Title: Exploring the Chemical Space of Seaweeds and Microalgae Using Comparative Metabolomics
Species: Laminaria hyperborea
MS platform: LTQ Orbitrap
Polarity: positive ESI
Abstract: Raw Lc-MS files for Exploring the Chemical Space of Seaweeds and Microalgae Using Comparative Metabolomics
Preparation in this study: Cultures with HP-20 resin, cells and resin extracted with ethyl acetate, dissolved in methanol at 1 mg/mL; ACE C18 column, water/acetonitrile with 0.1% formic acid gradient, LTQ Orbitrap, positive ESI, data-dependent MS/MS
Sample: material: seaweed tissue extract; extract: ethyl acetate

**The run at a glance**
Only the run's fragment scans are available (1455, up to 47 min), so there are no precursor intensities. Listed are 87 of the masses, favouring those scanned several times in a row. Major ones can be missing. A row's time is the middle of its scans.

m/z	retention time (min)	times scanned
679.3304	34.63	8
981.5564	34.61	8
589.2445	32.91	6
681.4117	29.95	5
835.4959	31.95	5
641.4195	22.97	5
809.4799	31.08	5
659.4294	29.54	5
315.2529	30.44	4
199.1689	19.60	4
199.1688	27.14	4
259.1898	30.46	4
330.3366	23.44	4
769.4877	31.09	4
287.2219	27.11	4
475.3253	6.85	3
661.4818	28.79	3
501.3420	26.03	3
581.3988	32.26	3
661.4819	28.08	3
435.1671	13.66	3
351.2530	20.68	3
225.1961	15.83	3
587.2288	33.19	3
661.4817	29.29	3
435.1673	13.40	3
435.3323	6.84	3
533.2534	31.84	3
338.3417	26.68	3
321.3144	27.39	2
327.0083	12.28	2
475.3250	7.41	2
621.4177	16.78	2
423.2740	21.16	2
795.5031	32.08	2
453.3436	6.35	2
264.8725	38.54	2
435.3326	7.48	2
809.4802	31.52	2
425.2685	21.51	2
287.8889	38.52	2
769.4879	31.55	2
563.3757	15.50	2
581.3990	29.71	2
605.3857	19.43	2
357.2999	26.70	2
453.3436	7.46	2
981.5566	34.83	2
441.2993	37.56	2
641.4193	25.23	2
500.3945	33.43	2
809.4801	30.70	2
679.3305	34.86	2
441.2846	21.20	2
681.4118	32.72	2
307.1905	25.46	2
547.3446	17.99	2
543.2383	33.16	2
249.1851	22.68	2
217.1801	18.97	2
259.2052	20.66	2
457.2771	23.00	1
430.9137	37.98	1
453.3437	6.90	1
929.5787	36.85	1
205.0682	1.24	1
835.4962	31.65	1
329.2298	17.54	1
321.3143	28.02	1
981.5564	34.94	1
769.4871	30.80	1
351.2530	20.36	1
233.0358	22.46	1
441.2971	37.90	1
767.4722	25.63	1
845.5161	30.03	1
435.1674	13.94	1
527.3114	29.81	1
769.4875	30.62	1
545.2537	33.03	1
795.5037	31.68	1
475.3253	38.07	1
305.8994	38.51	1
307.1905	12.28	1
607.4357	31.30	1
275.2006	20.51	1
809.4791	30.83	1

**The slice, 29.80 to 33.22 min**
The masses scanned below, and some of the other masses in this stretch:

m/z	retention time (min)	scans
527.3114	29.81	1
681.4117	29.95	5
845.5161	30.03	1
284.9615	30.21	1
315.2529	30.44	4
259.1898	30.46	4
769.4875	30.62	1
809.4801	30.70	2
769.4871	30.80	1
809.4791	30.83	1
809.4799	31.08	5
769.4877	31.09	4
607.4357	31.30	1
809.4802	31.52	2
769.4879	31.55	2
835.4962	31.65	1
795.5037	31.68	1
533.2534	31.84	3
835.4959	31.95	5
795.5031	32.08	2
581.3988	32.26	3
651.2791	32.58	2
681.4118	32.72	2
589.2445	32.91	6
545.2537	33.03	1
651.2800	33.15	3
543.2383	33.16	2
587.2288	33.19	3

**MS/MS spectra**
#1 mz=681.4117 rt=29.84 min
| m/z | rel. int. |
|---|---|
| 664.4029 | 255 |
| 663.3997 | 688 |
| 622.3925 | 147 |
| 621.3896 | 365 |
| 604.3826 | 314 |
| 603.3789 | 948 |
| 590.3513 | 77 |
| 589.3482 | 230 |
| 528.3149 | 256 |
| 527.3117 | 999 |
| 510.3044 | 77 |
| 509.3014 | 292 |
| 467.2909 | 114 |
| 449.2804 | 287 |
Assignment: Tentatively Fucoxanthin, CC(=O)OC1CC(C)(C)C(=C=CC(C)=CC=CC(C)=CC=CC=C(C)C=CC=C(C)C(=O)CC23OC2(C)CC(O)CC3(C)C)C(C)(O)C1 (C42H58O6, [M+Na]+).

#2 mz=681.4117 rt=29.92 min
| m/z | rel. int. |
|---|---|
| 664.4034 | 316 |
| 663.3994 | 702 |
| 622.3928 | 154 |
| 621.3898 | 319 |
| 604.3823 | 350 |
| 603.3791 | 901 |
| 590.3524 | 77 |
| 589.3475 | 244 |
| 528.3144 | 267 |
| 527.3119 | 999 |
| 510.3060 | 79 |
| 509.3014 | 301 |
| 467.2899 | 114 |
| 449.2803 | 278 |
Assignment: Tentatively Fucoxanthin, CC(=O)OC1CC(C)(C)C(=C=CC(C)=CC=CC(C)=CC=CC=C(C)C=CC=C(C)C(=O)CC23OC2(C)CC(O)CC3(C)C)C(C)(O)C1 (C42H58O6, [M+Na]+). Confidence 0.65. Likely class: Prenol lipids.
Fragment ions: 621.3898 C40H54NaO4+ loss of C2H4O2; 603.3791 C40H52NaO3+ loss of C2H6O3; 527.3119 C33H44NaO4+ loss of C9H14O2; 509.3014 C33H42NaO3+ loss of C9H16O3; 449.2803 C31H38NaO+
Possible structures for C42H58O6 [M+Na]+ (probability): 65% Fucoxanthin, CC(=O)OC1CC(C)(C)C(=C=CC(C)=CC=CC(C)=CC=CC=C(C)C=CC=C(C)C(=O)CC23OC2(C)CC(O)CC3(C)C)C(C)(O)C1; 3% CC(=O)OC1CC(C)(C)C2(C=CC(C)=CC=CC(C)=CC=CC=C(C)C=CC=C(C)C(=O)CC34OC3(C)CC(O)CC4(C)C)OC2(C)C1; 32% other

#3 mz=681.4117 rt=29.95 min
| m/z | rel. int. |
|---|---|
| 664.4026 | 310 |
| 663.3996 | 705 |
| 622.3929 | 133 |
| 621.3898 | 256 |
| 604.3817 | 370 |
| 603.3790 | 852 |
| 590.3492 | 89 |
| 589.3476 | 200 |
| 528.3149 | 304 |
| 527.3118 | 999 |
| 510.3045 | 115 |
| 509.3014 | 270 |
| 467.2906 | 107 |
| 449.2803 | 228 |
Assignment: Tentatively Fucoxanthin, CC(=O)OC1CC(C)(C)C(=C=CC(C)=CC=CC(C)=CC=CC=C(C)C=CC=C(C)C(=O)CC23OC2(C)CC(O)CC3(C)C)C(C)(O)C1 (C42H58O6, [M+Na]+).

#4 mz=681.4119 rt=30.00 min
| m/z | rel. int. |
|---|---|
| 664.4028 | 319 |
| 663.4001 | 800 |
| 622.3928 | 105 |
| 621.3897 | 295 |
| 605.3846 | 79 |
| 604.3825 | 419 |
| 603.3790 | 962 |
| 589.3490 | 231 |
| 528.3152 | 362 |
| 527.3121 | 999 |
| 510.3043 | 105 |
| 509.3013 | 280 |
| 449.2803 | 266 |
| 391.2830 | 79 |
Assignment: Tentatively Fucoxanthin, CC(=O)OC1CC(C)(C)C(=C=CC(C)=CC=CC(C)=CC=CC=C(C)C=CC=C(C)C(=O)CC23OC2(C)CC(O)CC3(C)C)C(C)(O)C1 (C42H58O6, [M+Na]+). Confidence 0.65. Likely class: Prenol lipids.
Fragment ions: 663.4001 C42H56NaO5+ loss of H2O; 621.3897 C40H54NaO4+ loss of C2H4O2; 603.3790 C40H52NaO3+ loss of C2H6O3; 589.3490 C35H50NaO6+ loss of C7H8; 527.3121 C33H44NaO4+ loss of C9H14O2; 509.3013 C33H42NaO3+ loss of C9H16O3; 449.2803 C31H38NaO+; 391.2830 C22H40NaO4+
Possible structures for C42H58O6 [M+Na]+ (probability): 65% Fucoxanthin, CC(=O)OC1CC(C)(C)C(=C=CC(C)=CC=CC(C)=CC=CC=C(C)C=CC=C(C)C(=O)CC23OC2(C)CC(O)CC3(C)C)C(C)(O)C1; 3% CC(=O)OC1CC(C)(C)C2(C=CC(C)=CC=CC(C)=CC=CC=C(C)C=CC=C(C)C(=O)CC34OC3(C)CC(O)CC4(C)C)OC2(C)C1; 32% other

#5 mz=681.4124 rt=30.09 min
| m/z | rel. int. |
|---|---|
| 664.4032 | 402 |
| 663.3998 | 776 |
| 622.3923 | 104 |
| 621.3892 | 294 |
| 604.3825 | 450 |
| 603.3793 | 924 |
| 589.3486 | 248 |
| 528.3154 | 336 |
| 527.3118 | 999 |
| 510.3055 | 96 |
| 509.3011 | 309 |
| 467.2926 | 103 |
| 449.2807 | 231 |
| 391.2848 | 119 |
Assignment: Tentatively Fucoxanthin, CC(=O)OC1CC(C)(C)C(=C=CC(C)=CC=CC(C)=CC=CC=C(C)C=CC=C(C)C(=O)CC23OC2(C)CC(O)CC3(C)C)C(C)(O)C1 (C42H58O6, [M+Na]+). Confidence 0.64. Likely class: Prenol lipids.
Fragment ions: 603.3793 C40H52NaO3+ loss of C2H6O3; 589.3486 C35H50NaO6+ loss of C7H8; 527.3118 C33H44NaO4+ loss of C9H14O2; 509.3011 C33H42NaO3+ loss of C9H16O3; 467.2926 C31H40NaO2+; 449.2807 C31H38NaO+; 391.2848 C24H39O4+
Possible structures for C42H58O6 [M+Na]+ (probability): 64% Fucoxanthin, CC(=O)OC1CC(C)(C)C(=C=CC(C)=CC=CC(C)=CC=CC=C(C)C=CC=C(C)C(=O)CC23OC2(C)CC(O)CC3(C)C)C(C)(O)C1; 3% CC(=O)OC1CC(C)(C)C2(C=CC(C)=CC=CC(C)=CC=CC=C(C)C=CC=C(C)C(=O)CC34OC3(C)CC(O)CC4(C)C)OC2(C)C1; 33% other

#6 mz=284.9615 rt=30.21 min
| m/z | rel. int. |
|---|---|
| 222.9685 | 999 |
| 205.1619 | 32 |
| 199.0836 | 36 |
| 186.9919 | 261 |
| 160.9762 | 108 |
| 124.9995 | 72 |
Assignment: Tentatively Tris(2-chloroethyl) phosphate, O=P(OCCCl)(OCCCl)OCCCl or a related isomer (C6H12Cl3O4P, [M+H]+). Confidence 0.55.
Possible structures for C6H12Cl3O4P [M+H]+ (probability): 42% Tris(2-chloroethyl) phosphate, O=P(OCCCl)(OCCCl)OCCCl; 58% other

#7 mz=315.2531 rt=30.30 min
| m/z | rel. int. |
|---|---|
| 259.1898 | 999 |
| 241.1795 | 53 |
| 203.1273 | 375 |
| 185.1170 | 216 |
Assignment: [M+H]+ of C18H34O4, probably Dibutyl sebacate, CCCCOC(=O)CCCCCCCCC(=O)OCCCC. Confidence 0.87. Likely class: Fatty Acyls.
Fragment ions: 259.1898 C14H27O4+ loss of C4H8; 241.1795 C14H25O3+ loss of C4H10O; 203.1273 C10H19O4+ loss of C8H16; 185.1170 C10H17O3+ loss of C8H18O
Possible structures for C18H34O4 [M+H]+ (probability): 87% Dibutyl sebacate, CCCCOC(=O)CCCCCCCCC(=O)OCCCC; 13% other

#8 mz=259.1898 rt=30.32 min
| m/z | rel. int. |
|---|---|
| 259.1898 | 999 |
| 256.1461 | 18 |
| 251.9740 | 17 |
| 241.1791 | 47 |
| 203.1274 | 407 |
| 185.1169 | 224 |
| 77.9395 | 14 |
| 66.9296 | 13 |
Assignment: Ion C14H27O4+, likely [M+H]+ of C14H26O4; structure open. A better scan would help confirm this. Confidence 0.74.
Fragment ions: 259.1898 C14H27O4+ (precursor); 241.1791 C14H25O3+ loss of H2O; 203.1274 C10H19O4+ loss of C4H8; 185.1169 C10H17O3+ loss of C4H10O
Possible structures for C14H26O4 [M+H]+ (probability): 7% dibutyladipate, CCCCOC(=O)CCCCC(=O)OCCCC; 3% Diisobutyl adipate, CC(C)COC(=O)CCCCC(=O)OCC(C)C; 3% 10-butoxy-10-oxodecanoic acid, CCCCOC(=O)CCCCCCCCC(=O)O (in silico); 87% other

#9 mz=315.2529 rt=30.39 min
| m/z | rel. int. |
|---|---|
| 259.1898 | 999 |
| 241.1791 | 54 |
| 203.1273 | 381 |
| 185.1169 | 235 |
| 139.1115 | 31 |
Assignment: [M+H]+ of C18H34O4, probably Dibutyl sebacate, CCCCOC(=O)CCCCCCCCC(=O)OCCCC. Confidence 0.87. Likely class: Fatty Acyls.
Fragment ions: 259.1898 C14H27O4+ loss of C4H8; 241.1791 C14H25O3+ loss of C4H10O; 203.1273 C10H19O4+ loss of C8H16; 185.1169 C10H17O3+ loss of C8H18O
Possible structures for C18H34O4 [M+H]+ (probability): 87% Dibutyl sebacate, CCCCOC(=O)CCCCCCCCC(=O)OCCCC; 13% other

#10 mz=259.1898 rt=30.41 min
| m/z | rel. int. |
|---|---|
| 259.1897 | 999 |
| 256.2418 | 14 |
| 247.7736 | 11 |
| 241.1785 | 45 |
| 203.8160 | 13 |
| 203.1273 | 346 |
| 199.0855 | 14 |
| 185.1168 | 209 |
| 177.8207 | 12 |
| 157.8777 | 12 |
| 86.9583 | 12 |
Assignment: Ion C14H27O4+, likely [M+H]+ of C14H26O4; structure open. A better scan would help confirm this. Confidence 0.79.
Fragment ions: 259.1897 C14H27O4+ (precursor); 203.1273 C10H19O4+ loss of C4H8; 185.1168 C10H17O3+ loss of C4H10O
Possible structures for C14H26O4 [M+H]+ (probability): 8% dibutyladipate, CCCCOC(=O)CCCCC(=O)OCCCC; 4% Diisobutyl adipate, CC(C)COC(=O)CCCCC(=O)OCC(C)C; 3% 10-butoxy-10-oxodecanoic acid, CCCCOC(=O)CCCCCCCCC(=O)O (in silico); 85% other

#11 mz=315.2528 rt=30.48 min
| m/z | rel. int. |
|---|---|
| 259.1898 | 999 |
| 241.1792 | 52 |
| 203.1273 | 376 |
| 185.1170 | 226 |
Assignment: [M+H]+ of C18H34O4, probably Dibutyl sebacate, CCCCOC(=O)CCCCCCCCC(=O)OCCCC. Confidence 0.87. Likely class: Fatty Acyls.
Fragment ions: 259.1898 C14H27O4+ loss of C4H8; 241.1792 C14H25O3+ loss of C4H10O; 203.1273 C10H19O4+ loss of C8H16; 185.1170 C10H17O3+ loss of C8H18O
Possible structures for C18H34O4 [M+H]+ (probability): 87% Dibutyl sebacate, CCCCOC(=O)CCCCCCCCC(=O)OCCCC; 13% other

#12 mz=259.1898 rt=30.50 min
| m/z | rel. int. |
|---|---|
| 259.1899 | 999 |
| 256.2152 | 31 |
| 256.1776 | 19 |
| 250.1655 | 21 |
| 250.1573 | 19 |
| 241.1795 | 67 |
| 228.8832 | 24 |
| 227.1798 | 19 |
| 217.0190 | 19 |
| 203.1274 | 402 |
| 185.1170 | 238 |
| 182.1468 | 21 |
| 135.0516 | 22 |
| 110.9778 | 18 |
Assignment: Ion C14H27O4+, likely [M+H]+ of C14H26O4; structure open. A better scan would help confirm this. Confidence 0.75.
Fragment ions: 259.1899 C14H27O4+ (precursor); 241.1795 C14H25O3+ loss of H2O; 203.1274 C10H19O4+ loss of C4H8; 185.1170 C10H17O3+ loss of C4H10O
Possible structures for C14H26O4 [M+H]+ (probability): 7% dibutyladipate, CCCCOC(=O)CCCCC(=O)OCCCC; 3% Diisobutyl adipate, CC(C)COC(=O)CCCCC(=O)OCC(C)C; 3% 10-butoxy-10-oxodecanoic acid, CCCCOC(=O)CCCCCCCCC(=O)O (in silico); 87% other

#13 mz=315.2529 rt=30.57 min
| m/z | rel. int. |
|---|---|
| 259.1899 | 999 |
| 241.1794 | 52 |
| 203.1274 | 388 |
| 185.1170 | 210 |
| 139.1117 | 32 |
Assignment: [M+H]+ of C18H34O4, probably Dibutyl sebacate, CCCCOC(=O)CCCCCCCCC(=O)OCCCC. Confidence 0.87. Likely class: Fatty Acyls.
Fragment ions: 259.1899 C14H27O4+ loss of C4H8; 241.1794 C14H25O3+ loss of C4H10O; 203.1274 C10H19O4+ loss of C8H16; 185.1170 C10H17O3+ loss of C8H18O
Possible structures for C18H34O4 [M+H]+ (probability): 87% Dibutyl sebacate, CCCCOC(=O)CCCCCCCCC(=O)OCCCC; 13% other

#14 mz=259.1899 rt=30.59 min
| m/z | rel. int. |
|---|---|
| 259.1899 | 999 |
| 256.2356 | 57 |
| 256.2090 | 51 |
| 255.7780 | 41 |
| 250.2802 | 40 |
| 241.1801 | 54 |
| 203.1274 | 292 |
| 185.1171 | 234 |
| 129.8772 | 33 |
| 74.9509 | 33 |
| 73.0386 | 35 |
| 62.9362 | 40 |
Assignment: Ion formula probably C14H27O4+. A better scan would help confirm this. Confidence 0.68.
Fragment ions: 259.1899 C14H27O4+ (precursor); 241.1801 C14H25O3+ loss of H2O; 203.1274 C10H19O4+ loss of C4H8; 185.1171 C10H17O3+ loss of C4H10O
Possible structures for C14H26O4 [M+H]+ (probability): 7% Diisobutyl adipate, CC(C)COC(=O)CCCCC(=O)OCC(C)C; 5% dibutyladipate, CCCCOC(=O)CCCCC(=O)OCCCC; 88% other

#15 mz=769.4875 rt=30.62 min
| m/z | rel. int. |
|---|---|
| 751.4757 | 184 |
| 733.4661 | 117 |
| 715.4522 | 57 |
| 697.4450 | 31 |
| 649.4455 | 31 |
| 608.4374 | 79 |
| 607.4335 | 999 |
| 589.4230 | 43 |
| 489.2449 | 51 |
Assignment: Precursor loses H2O to 751.4757, 2 H2O to 733.4661, C6H10O5 to 607.4335. No confident formula. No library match.

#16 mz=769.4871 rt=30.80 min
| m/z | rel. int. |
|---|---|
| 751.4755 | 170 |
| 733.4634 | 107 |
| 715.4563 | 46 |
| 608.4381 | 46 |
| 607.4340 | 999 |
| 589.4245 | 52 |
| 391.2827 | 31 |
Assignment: Precursor loses H2O to 751.4755, C6H10O5 to 607.4340. No confident formula. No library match.

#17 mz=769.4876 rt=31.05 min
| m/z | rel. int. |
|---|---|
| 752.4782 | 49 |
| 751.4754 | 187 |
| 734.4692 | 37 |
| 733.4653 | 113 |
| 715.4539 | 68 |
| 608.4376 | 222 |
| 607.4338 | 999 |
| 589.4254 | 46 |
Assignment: Precursor loses H2O to 751.4754, 2 H2O to 733.4653, C6H10O5 to 607.4338. No confident formula. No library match.

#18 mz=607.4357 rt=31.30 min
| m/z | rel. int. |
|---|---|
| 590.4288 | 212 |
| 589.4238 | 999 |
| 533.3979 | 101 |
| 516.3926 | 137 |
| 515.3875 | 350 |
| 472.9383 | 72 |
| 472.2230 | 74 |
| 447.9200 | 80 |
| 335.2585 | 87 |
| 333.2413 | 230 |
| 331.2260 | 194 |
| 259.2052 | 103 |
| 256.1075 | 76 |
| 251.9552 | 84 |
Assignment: Ion formula probably C39H59O5+. Confidence 0.60.
Fragment ions: 589.4238 C39H57O4+ loss of H2O; 533.3979 C36H53O3+ loss of C3H6O2; 515.3875 C36H51O2+ loss of C3H8O3; 335.2585 C21H35O3+; 331.2260 C21H31O3+; 259.2052 C18H27O+

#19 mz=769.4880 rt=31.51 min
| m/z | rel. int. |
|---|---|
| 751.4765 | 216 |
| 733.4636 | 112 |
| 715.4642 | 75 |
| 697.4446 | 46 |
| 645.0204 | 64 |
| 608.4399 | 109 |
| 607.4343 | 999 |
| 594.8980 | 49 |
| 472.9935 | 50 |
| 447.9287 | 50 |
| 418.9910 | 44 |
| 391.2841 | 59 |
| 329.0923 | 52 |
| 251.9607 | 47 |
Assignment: Precursor loses H2O to 751.4765, C6H10O5 to 607.4343. No confident formula. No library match.

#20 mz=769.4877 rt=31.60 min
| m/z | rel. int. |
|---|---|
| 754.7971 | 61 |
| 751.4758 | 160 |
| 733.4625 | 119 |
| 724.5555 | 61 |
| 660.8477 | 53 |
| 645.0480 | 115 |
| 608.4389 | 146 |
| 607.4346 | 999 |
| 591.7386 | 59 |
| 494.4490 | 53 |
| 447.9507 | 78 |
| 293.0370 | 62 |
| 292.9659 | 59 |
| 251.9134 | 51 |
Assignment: Precursor loses H2O to 751.4758, C6H10O5 to 607.4346. No confident formula. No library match.

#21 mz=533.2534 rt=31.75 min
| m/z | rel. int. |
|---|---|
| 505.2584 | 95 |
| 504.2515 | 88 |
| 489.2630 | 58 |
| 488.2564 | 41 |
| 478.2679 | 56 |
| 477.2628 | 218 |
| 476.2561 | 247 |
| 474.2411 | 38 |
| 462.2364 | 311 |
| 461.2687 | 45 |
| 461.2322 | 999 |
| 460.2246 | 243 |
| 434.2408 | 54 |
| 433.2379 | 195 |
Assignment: Ranked ion formulas (unconfirmed): C24H41N2O9S+, score 0.29. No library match.

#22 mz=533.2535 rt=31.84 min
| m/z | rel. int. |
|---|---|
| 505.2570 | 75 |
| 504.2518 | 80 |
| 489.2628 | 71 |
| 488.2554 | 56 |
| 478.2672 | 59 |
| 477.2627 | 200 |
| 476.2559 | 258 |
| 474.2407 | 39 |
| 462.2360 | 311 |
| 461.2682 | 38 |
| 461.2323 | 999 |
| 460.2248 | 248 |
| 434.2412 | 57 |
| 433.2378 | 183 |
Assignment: Ranked ion formulas (unconfirmed): C24H41N2O9S+, score 0.13. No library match.

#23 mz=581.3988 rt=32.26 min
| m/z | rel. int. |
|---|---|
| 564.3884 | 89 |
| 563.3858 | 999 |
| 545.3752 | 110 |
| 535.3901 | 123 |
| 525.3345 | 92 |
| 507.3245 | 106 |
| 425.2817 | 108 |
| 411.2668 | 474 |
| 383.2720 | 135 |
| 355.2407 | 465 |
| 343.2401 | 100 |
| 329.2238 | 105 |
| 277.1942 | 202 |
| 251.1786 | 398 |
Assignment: Ion C40H53O3+, likely [M+H]+ of C40H52O3; structure open.

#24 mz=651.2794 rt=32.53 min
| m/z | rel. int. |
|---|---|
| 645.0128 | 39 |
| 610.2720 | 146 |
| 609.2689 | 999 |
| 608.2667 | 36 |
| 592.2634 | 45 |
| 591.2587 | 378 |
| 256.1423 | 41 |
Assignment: Precursor loses C2H2O to 609.2689, C2H4O2 to 591.2587. No confident formula. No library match.

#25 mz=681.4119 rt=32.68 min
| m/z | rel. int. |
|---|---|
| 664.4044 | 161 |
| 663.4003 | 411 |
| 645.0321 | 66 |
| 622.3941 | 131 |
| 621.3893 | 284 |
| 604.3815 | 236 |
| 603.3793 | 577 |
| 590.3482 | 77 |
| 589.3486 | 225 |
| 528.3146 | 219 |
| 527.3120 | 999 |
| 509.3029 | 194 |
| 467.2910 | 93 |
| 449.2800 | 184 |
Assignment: [M+Na]+ of C42H58O6; probably Fucoxanthin, CC(=O)OC1CC(C)(C)C(=C=CC(C)=CC=CC(C)=CC=CC=C(C)C=CC=C(C)C(=O)CC23OC2(C)CC(O)CC3(C)C)C(C)(O)C1 or a near isomer. Confidence 0.85. Likely class: Prenol lipids.
Fragment ions: 663.4003 C42H56NaO5+ loss of H2O; 603.3793 C40H52NaO3+ loss of C2H6O3; 589.3486 C35H50NaO6+ loss of C7H8; 527.3120 C33H44NaO4+ loss of C9H14O2; 509.3029 C33H42NaO3+ loss of C9H16O3; 467.2910 C31H40NaO2+
Possible structures for C42H58O6 [M+Na]+ (probability): 40% Fucoxanthin, CC(=O)OC1CC(C)(C)C(=C=CC(C)=CC=CC(C)=CC=CC=C(C)C=CC=C(C)C(=O)CC23OC2(C)CC(O)CC3(C)C)C(C)(O)C1; 3% CC(=O)OC1CC(C)(C)C2(C=CC(C)=CC=CC(C)=CC=CC=C(C)C=CC=C(C)C(=O)CC34OC3(C)CC(O)CC4(C)C)OC2(C)C1; 57% other

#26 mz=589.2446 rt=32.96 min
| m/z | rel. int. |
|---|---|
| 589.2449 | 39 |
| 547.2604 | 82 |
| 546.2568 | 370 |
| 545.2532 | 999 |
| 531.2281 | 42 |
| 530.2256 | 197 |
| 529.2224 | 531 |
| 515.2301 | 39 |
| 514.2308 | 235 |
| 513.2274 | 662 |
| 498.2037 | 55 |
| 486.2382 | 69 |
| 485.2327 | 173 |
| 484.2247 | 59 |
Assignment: Ion formula probably C35H33N4O5+. Confidence 0.58.
Fragment ions: 589.2449 C35H33N4O5+ (precursor); 545.2532 C34H33N4O3+ loss of CO2; 529.2224 C33H29N4O3+ loss of C2H4O2; 513.2274 C33H29N4O2+ loss of C2H4O3; 498.2037 C29H28N3O5+ loss of C6H5N
Possible structures for C35H32N4O5 [M+H]+ (probability): 12% C=Cc1c(C)c2[nH]c1=CC1=NC(=CC3=C(C)C4=C(O)C(C(=O)OC)C(=C5N=C(C=2)C(C)=C5C=CC(=O)O)C4=N3)C(CC)=C1C; 88% other

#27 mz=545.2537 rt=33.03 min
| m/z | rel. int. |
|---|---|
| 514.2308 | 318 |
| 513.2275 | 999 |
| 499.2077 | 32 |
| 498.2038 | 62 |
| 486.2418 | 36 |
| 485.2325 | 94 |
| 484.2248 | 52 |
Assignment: Ion formula probably C34H33N4O3+. Confidence 0.61.
Fragment ions: 513.2275 C33H29N4O2+ loss of CH4O; 485.2325 C32H29N4O+ loss of C2H4O2

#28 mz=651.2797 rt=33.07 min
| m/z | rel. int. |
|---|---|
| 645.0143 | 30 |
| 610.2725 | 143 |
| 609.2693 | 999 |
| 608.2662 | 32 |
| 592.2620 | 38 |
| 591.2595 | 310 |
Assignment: Precursor loses C2H2O to 609.2693, C2H4O2 to 591.2595. No confident formula. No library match.

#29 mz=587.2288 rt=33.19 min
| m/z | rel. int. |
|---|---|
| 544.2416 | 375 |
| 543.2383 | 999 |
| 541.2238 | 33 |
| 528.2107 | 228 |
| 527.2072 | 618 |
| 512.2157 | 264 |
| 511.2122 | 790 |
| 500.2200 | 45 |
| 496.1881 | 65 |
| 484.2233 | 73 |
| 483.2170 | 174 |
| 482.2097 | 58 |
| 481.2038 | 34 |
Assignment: Precursor loses CO2 to 543.2383, C2H4O2 to 527.2072. No confident formula. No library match.

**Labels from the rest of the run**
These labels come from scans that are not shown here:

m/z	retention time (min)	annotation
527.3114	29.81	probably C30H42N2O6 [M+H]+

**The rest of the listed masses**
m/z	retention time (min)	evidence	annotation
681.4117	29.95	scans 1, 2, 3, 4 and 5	tentatively Fucoxanthin, C42H58O6 [M+Na]+
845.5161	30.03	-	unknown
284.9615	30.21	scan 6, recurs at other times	tentatively Tris(2-chloroethyl) phosphate or an isomer, C6H12Cl3O4P [M+H]+, usually a lab contaminant (perhaps background, or a peak's tail)
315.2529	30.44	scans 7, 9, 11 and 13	likely Dibutyl sebacate, C18H34O4 [M+H]+, usually a lab contaminant
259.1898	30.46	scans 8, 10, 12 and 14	probably C14H26O4 [M+H]+
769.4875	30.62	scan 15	unknown
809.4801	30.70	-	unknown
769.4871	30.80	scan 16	unknown
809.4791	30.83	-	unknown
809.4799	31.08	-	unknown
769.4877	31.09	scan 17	unknown
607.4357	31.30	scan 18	tentatively C39H59O5+
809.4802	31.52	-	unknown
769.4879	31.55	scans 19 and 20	unknown
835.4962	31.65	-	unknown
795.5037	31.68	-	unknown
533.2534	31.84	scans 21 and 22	unknown
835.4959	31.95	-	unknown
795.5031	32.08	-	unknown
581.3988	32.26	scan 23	probably C40H52O3 [M+H]+
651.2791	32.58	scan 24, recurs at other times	unknown (perhaps background, or a peak's tail)
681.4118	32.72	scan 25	likely Fucoxanthin or an isomer, C42H58O6 [M+Na]+
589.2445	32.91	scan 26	tentatively C35H33N4O5+
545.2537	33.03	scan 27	tentatively C34H33N4O3+
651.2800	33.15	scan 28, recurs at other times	unknown (perhaps background, or a peak's tail)
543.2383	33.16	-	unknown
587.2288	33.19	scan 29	unknown